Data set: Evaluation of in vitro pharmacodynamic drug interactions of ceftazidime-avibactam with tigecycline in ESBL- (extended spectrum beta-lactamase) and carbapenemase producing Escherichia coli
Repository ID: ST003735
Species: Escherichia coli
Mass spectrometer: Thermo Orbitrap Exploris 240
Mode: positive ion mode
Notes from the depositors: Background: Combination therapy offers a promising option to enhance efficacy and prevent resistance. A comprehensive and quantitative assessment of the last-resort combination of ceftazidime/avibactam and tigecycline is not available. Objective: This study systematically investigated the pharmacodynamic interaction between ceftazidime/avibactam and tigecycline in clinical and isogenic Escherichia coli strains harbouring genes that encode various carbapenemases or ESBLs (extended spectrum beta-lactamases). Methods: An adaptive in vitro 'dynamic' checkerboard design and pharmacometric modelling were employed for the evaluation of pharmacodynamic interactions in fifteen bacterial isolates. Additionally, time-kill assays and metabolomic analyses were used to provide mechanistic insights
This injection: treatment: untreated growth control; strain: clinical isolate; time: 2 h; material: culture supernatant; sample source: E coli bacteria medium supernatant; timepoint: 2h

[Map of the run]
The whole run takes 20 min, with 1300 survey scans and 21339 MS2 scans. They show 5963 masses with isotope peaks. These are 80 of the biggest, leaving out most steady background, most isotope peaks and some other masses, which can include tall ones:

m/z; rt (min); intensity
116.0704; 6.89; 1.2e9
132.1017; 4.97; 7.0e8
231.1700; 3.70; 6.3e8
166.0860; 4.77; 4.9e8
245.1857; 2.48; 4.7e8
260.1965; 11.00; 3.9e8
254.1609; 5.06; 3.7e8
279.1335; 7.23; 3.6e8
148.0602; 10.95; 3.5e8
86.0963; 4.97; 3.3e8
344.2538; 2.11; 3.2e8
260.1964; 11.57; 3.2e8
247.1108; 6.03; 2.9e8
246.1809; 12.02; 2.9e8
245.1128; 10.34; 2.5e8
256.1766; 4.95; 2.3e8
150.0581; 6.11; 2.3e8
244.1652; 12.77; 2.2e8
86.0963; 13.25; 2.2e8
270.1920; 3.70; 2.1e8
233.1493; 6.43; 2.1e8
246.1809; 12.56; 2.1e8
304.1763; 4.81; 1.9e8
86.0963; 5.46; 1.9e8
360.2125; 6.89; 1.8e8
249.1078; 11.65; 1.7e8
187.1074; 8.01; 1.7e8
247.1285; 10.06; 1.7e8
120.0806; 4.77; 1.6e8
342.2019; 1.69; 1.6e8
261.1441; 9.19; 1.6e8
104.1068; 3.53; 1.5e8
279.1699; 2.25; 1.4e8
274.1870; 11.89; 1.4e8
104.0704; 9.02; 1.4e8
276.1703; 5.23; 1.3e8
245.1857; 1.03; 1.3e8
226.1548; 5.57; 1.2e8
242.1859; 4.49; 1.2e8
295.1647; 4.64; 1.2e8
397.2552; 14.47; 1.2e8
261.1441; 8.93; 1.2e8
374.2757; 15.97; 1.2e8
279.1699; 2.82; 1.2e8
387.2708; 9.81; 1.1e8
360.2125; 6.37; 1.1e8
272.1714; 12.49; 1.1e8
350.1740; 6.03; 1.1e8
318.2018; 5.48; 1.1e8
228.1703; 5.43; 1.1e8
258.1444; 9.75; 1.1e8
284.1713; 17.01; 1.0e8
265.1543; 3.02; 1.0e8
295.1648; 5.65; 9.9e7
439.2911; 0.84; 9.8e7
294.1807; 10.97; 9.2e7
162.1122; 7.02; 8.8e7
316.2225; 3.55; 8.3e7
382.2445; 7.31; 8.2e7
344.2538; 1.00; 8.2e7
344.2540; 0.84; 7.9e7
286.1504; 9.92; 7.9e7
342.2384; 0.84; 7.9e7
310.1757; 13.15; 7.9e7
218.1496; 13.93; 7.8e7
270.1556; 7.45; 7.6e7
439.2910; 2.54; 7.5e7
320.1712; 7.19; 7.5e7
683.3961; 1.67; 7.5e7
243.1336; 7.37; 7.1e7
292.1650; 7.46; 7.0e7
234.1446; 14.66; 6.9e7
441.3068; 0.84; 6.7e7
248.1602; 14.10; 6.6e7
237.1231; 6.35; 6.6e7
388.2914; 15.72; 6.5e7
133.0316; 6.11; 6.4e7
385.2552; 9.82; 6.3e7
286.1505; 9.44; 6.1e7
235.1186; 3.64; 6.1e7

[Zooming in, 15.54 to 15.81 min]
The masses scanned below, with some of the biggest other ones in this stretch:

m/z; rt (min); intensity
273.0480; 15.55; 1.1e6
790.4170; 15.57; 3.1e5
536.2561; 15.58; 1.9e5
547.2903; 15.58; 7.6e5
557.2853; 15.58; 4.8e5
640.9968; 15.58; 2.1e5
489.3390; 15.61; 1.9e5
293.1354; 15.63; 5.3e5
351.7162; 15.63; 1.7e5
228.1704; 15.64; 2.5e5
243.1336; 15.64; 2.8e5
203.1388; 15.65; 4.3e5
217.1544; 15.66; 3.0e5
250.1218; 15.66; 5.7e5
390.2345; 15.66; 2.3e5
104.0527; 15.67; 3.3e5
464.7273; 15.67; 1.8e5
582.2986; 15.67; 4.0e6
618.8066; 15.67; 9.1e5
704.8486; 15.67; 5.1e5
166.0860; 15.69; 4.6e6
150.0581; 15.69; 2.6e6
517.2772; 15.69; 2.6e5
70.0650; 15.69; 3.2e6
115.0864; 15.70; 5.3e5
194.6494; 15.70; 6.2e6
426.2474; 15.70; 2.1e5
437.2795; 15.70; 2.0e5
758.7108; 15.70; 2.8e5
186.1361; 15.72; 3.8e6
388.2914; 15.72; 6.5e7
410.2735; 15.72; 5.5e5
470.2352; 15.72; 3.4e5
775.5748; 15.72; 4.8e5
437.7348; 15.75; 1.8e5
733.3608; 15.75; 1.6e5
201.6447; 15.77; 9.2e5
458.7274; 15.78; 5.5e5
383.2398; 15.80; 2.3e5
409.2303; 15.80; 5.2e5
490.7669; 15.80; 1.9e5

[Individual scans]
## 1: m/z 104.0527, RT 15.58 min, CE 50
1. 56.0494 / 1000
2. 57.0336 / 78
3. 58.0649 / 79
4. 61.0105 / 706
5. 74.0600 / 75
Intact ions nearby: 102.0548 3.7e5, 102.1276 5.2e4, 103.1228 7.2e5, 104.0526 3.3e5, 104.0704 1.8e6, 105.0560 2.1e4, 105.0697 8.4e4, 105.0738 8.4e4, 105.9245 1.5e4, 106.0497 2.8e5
Ion formula C4H10NS+; adduct and structure open. May be an in-source fragment.
Peak assignments:
- 56.0494 C3H6N+ (CH4S lost)
- 58.0649 C3H8N+ (CH2S lost)
- 61.0105 C2H5S+ (C2H5N lost)

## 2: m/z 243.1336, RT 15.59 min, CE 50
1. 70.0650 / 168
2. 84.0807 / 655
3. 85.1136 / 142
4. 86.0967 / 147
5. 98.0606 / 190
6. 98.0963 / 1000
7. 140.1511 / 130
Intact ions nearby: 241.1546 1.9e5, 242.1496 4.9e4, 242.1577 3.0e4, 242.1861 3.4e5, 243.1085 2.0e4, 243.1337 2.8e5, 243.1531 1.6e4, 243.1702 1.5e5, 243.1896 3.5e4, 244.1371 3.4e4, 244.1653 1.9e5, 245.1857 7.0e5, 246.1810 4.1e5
Ion formula C11H19N2O4+; adduct and structure open.
Peak assignments:
- 70.0650 C4H8N+ (C7H11NO4 lost)
- 84.0807 C5H10N+ (C6H9NO4 lost)
- 86.0967 C5H12N+ (C6H7NO4 lost)
- 98.0606 C5H8NO+ (C6H11NO3 lost)
- 98.0963 C6H12N+ (C5H7NO4 lost)

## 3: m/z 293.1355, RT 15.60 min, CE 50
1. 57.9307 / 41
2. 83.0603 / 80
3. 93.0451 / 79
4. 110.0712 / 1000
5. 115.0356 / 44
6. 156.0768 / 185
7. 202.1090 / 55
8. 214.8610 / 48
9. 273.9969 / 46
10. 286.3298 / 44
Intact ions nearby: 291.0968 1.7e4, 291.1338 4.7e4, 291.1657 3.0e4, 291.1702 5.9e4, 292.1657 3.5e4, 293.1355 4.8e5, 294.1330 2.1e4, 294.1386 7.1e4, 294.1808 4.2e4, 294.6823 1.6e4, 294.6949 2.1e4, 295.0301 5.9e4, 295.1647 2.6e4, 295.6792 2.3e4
Likely His-his, NC(Cc1c[nH]cn1)C(=O)NC(Cc1c[nH]cn1)C(=O)O or a close isomer (C12H16N6O3, [M+H]+). Likely class: Carboxylic acids and derivatives.
Peak assignments:
- 83.0603 C4H7N2+
- 93.0451 C5H5N2+
- 110.0712 C5H8N3+ (C7H9N3O3 lost)
- 156.0768 C6H10N3O2+ (C6H7N3O lost)
- 202.1090 C10H12N5+ (C2H5NO3 lost)

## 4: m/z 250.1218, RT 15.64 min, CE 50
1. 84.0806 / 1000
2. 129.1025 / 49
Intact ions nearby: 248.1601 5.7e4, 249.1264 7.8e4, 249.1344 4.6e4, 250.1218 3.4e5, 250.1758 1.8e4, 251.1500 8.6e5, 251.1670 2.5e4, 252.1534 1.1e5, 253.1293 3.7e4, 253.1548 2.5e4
Tentative composition C9H20N3O3S+. Likely class: Carboxylic acids and derivatives.
Chance of each structure for C9H19N3O3S [M+H]+:
- lysylcysteine, NCCCCC(N)C(=O)NC(CS)C(=O)O 28%
- cysteinyl-lysine, NCCCCC(NC(=O)C(N)CS)C(=O)O 3%
- other 69%
Peak assignments:
- 84.0806 C5H10N+ (C4H10N2O3S lost)
- 129.1025 C6H13N2O+ (C3H7NO2S lost)

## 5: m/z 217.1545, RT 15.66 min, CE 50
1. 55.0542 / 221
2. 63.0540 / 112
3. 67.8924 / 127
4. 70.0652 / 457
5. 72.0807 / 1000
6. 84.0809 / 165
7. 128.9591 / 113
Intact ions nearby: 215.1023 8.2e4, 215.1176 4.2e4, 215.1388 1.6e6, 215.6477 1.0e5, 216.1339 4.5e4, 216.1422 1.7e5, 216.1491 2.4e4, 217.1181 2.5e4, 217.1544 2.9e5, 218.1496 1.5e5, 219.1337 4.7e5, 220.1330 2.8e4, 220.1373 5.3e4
Ion C10H21N2O3+, likely [M+H]+ of C10H20N2O3; structure open.
Chance of each structure for C10H20N2O3 [M+H]+:
- Valylvaline, CC(C)C(N)C(=O)NC(C(=O)O)C(C)C 12%
- other 88%
Peak assignments:
- 55.0542 C4H7+ (C6H14N2O3 lost)
- 70.0652 C4H8N+ (C6H13NO3 lost)
- 72.0807 C4H10N+ (C6H11NO3 lost)
- 84.0809 C5H10N+ (C5H11NO3 lost)

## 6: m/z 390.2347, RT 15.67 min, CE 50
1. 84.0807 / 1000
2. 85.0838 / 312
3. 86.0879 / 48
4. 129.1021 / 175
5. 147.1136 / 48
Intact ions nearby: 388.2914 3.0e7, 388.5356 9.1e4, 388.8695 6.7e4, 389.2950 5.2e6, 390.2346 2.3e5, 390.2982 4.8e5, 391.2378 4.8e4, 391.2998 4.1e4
[M+H]+ of C16H31N5O6; a weak lead is aspartyllysyllysine, NCCCCC(NC(=O)C(CCCCN)NC(=O)C(N)CC(=O)O)C(=O)O or something close to it. The spectrum may be mixed.
Peak assignments:
- 84.0807 C5H10N+
- 129.1021 C6H13N2O+
- 147.1136 C6H15N2O2+

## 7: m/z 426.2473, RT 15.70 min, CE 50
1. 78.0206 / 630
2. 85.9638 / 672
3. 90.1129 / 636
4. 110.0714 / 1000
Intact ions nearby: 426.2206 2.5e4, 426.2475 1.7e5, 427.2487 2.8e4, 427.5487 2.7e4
[M+K]+ of C18H37N5O4; a weak lead is Lys-Lys-Leu, CC(C)CC(NC(=O)C(CCCCN)NC(=O)C(N)CCCCN)C(=O)O or something close to it. Another ion of the same compound would help confirm this.
Peak assignments:
- 78.0206 C4H2N2+•
- 110.0714 C5H8N3+

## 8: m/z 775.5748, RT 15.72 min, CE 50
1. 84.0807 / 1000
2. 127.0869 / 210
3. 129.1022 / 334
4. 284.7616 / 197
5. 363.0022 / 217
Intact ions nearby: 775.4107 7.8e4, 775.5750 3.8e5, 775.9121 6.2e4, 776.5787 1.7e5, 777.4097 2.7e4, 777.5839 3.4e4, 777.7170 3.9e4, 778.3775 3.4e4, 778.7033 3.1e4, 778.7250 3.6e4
Small ions: 129.1022 C6H13N2O+, 127.0869 C6H11N2O+, 84.0807 C5H10N+. Possible markers: 84.0807 (lysine or pipecolate immonium).

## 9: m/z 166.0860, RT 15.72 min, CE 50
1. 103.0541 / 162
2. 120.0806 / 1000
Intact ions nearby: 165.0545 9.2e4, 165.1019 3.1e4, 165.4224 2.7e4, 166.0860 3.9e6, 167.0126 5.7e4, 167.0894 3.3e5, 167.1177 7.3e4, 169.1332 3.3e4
Phenylalanine, C9H11NO2, [M+H]+, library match (level 2). SMILES NC(Cc1ccccc1)C(=O)O. Class: Organic acids and derivatives > Carboxylic acids and derivatives.
Peak assignments:
- 103.0541 C8H7+ (CH5NO2 lost)
- 120.0806 C8H10N+ (CH2O2 lost)

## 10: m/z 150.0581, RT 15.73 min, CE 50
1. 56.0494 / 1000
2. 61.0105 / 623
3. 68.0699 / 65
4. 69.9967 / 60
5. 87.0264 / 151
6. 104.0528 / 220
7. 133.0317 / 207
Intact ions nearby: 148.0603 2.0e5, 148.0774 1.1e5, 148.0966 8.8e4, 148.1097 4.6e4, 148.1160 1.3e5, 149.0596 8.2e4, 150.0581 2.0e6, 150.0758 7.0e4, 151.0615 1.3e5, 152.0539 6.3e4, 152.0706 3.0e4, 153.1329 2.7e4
C5H11NO2S, seen as [M+H]+. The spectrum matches Methionine, CSCCC(N)C(=O)O (MSI level 2). A positional isomer or stereoisomer could give the same spectrum. (Organic acids and derivatives / Carboxylic acids and derivatives).
Peak assignments:
- 56.0494 C3H6N+ (C2H6O2S lost)
- 61.0105 C2H5S+ (C3H7NO2 lost)
- 87.0264 C4H7S+ (CH5NO2 lost)
- 104.0528 C4H10NS+ (CH2O2 lost)
- 133.0317 C5H9O2S+ (NH3 lost)

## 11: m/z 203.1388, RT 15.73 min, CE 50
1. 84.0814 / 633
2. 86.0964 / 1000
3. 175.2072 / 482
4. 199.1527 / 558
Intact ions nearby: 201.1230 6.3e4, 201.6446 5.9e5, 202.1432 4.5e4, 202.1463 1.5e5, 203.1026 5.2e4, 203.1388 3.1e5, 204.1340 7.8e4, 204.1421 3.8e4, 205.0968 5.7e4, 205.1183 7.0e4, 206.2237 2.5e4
Ion formula C9H19N2O3+; adduct and structure open.
Chance of each structure for C9H18N2O3 [M+H]+:
- Leu-ala, CC(C)CC(N)C(=O)NC(C)C(=O)O 15%
- Ala-Ile, CCC(C)C(NC(=O)C(C)N)C(=O)O 4%
- H-ile-ala-oh, CCC(C)C(N)C(=O)NC(C)C(=O)O 4%
- other 77%
Peak assignments:
- 84.0814 C5H10N+ (C4H9NO3 lost)
- 86.0964 C5H12N+ (C4H7NO3 lost)

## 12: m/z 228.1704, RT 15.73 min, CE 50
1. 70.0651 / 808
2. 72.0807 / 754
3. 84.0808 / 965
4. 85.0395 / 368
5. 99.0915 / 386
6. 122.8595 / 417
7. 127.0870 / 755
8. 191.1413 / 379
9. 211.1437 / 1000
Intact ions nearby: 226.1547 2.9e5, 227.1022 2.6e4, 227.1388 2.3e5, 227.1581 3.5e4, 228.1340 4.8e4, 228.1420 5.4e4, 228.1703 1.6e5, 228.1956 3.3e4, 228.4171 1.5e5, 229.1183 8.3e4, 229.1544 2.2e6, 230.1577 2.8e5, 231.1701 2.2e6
Ion formula C11H22N3O2+; adduct and structure open.
Peak assignments:
- 70.0651 C4H8N+ (C7H14N2O2 lost)
- 72.0807 C4H10N+ (C7H12N2O2 lost)
- 84.0808 C5H10N+ (C6H12N2O2 lost)
- 85.0395 C3H5N2O+ (C8H17NO lost)
- 99.0915 C5H11N2+ (C6H11NO2 lost)
- 127.0870 C6H11N2O+ (C5H11NO lost)
- 191.1413 C11H17N3+•
- 211.1437 C11H19N2O2+ (NH3 lost)

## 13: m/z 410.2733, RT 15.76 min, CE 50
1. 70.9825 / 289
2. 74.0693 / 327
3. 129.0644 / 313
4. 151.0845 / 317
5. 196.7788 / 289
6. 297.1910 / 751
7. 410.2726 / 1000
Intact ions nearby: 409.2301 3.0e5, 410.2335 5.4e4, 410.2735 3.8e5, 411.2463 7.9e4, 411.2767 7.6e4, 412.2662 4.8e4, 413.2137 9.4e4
Elutes with scan 7, and together they fit one molecule, C18H37N5O4, as [M+K]+ there and [M+Na]+ here. So this ion is probably C18H37N5NaO4+.
Peak assignments:
- 151.0845 C6H12N2NaO+
- 410.2726 precursor

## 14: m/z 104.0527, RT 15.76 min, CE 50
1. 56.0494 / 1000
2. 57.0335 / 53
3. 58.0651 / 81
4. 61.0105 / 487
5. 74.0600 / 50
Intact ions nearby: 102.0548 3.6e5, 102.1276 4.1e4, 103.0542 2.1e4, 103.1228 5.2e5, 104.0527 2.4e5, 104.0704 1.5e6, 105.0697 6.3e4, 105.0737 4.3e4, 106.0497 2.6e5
Ion formula C4H10NS+; adduct and structure open. May be an in-source fragment.
Peak assignments:
- 56.0494 C3H6N+ (CH4S lost)
- 58.0651 C3H8N+ (CH2S lost)
- 61.0105 C2H5S+ (C2H5N lost)

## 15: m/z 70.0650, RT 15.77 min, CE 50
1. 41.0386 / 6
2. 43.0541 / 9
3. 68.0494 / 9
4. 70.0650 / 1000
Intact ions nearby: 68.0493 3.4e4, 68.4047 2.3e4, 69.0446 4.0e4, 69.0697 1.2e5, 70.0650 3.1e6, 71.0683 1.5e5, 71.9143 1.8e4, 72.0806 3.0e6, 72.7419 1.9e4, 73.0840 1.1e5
Ion formula C4H8N+; adduct and structure open. May be an in-source fragment.
Peak assignments:
- 41.0386 C3H5+ (CH3N lost)
- 43.0541 C3H7+ (HCN lost)
- 70.0650 precursor

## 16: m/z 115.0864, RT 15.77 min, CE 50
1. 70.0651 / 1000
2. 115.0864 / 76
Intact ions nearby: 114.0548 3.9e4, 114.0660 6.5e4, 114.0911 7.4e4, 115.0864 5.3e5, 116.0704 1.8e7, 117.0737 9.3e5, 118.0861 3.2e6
Ion formula C5H11N2O+; adduct and structure open. Likely class: Carboxylic acids and derivatives. A better scan would help confirm this.
Peak assignments:
- 70.0651 C4H8N+ (CH3NO lost)
- 115.0864 precursor

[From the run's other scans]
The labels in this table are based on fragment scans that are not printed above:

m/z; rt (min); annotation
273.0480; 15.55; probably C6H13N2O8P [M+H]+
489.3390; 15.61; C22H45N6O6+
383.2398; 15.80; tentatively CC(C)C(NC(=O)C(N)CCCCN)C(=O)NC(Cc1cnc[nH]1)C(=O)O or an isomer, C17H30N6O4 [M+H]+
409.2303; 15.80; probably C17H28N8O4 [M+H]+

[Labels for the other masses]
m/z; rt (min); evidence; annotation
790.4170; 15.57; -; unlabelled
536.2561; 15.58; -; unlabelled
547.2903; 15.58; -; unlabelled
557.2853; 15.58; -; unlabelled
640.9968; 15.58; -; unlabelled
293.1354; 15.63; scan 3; likely His-his or an isomer, C12H16N6O3 [M+H]+
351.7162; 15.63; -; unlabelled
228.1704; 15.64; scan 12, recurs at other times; C11H22N3O2+ (perhaps background, or a peak's tail)
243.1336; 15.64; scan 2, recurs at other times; C11H19N2O4+ (perhaps background, or a peak's tail)
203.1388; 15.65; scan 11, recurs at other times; C9H19N2O3+ (perhaps background, or a peak's tail)
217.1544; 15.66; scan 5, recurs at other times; probably C10H20N2O3 [M+H]+ (perhaps background, or a peak's tail)
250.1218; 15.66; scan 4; tentatively C9H20N3O3S+
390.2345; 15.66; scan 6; tentatively aspartyllysyllysine or an isomer, C16H31N5O6 [M+H]+ (the spectrum may be mixed)
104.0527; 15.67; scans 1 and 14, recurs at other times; C4H10NS+ (perhaps background, or a peak's tail)
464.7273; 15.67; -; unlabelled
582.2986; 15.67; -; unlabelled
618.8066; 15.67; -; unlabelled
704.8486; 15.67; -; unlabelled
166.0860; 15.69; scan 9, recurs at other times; putatively Phenylalanine, C9H11NO2 [M+H]+ (perhaps background, or a peak's tail)
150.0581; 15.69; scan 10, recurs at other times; putatively Methionine, C5H11NO2S [M+H]+ (perhaps background, or a peak's tail)
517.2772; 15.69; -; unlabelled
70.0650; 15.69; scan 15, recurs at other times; C4H8N+ (perhaps background, or a peak's tail)
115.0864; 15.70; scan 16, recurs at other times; probably C5H11N2O+ (perhaps background, or a peak's tail)
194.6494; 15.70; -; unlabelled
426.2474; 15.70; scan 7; tentatively Lys-Lys-Leu or an isomer, C18H37N5O4 [M+K]+
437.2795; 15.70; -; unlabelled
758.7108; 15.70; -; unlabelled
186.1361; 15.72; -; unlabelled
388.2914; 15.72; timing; probably [M+H]+ of the molecule that gives 426.2474 (tentatively Lys-Lys-Leu or an isomer)
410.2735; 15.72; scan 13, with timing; probably [M+Na]+ of the molecule that gives 426.2474 (tentatively Lys-Lys-Leu or an isomer)
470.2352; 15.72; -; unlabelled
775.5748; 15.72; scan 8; unlabelled
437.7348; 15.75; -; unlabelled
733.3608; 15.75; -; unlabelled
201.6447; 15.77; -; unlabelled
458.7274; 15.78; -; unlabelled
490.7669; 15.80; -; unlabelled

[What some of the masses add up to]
- At 15.70 min, 3 masses probably come from one molecule, tentatively Lys-Lys-Leu or an isomer (C18H37N5O4): 426.2474 [M+K]+, 388.2914 [M+H]+ and 410.2735 [M+Na]+.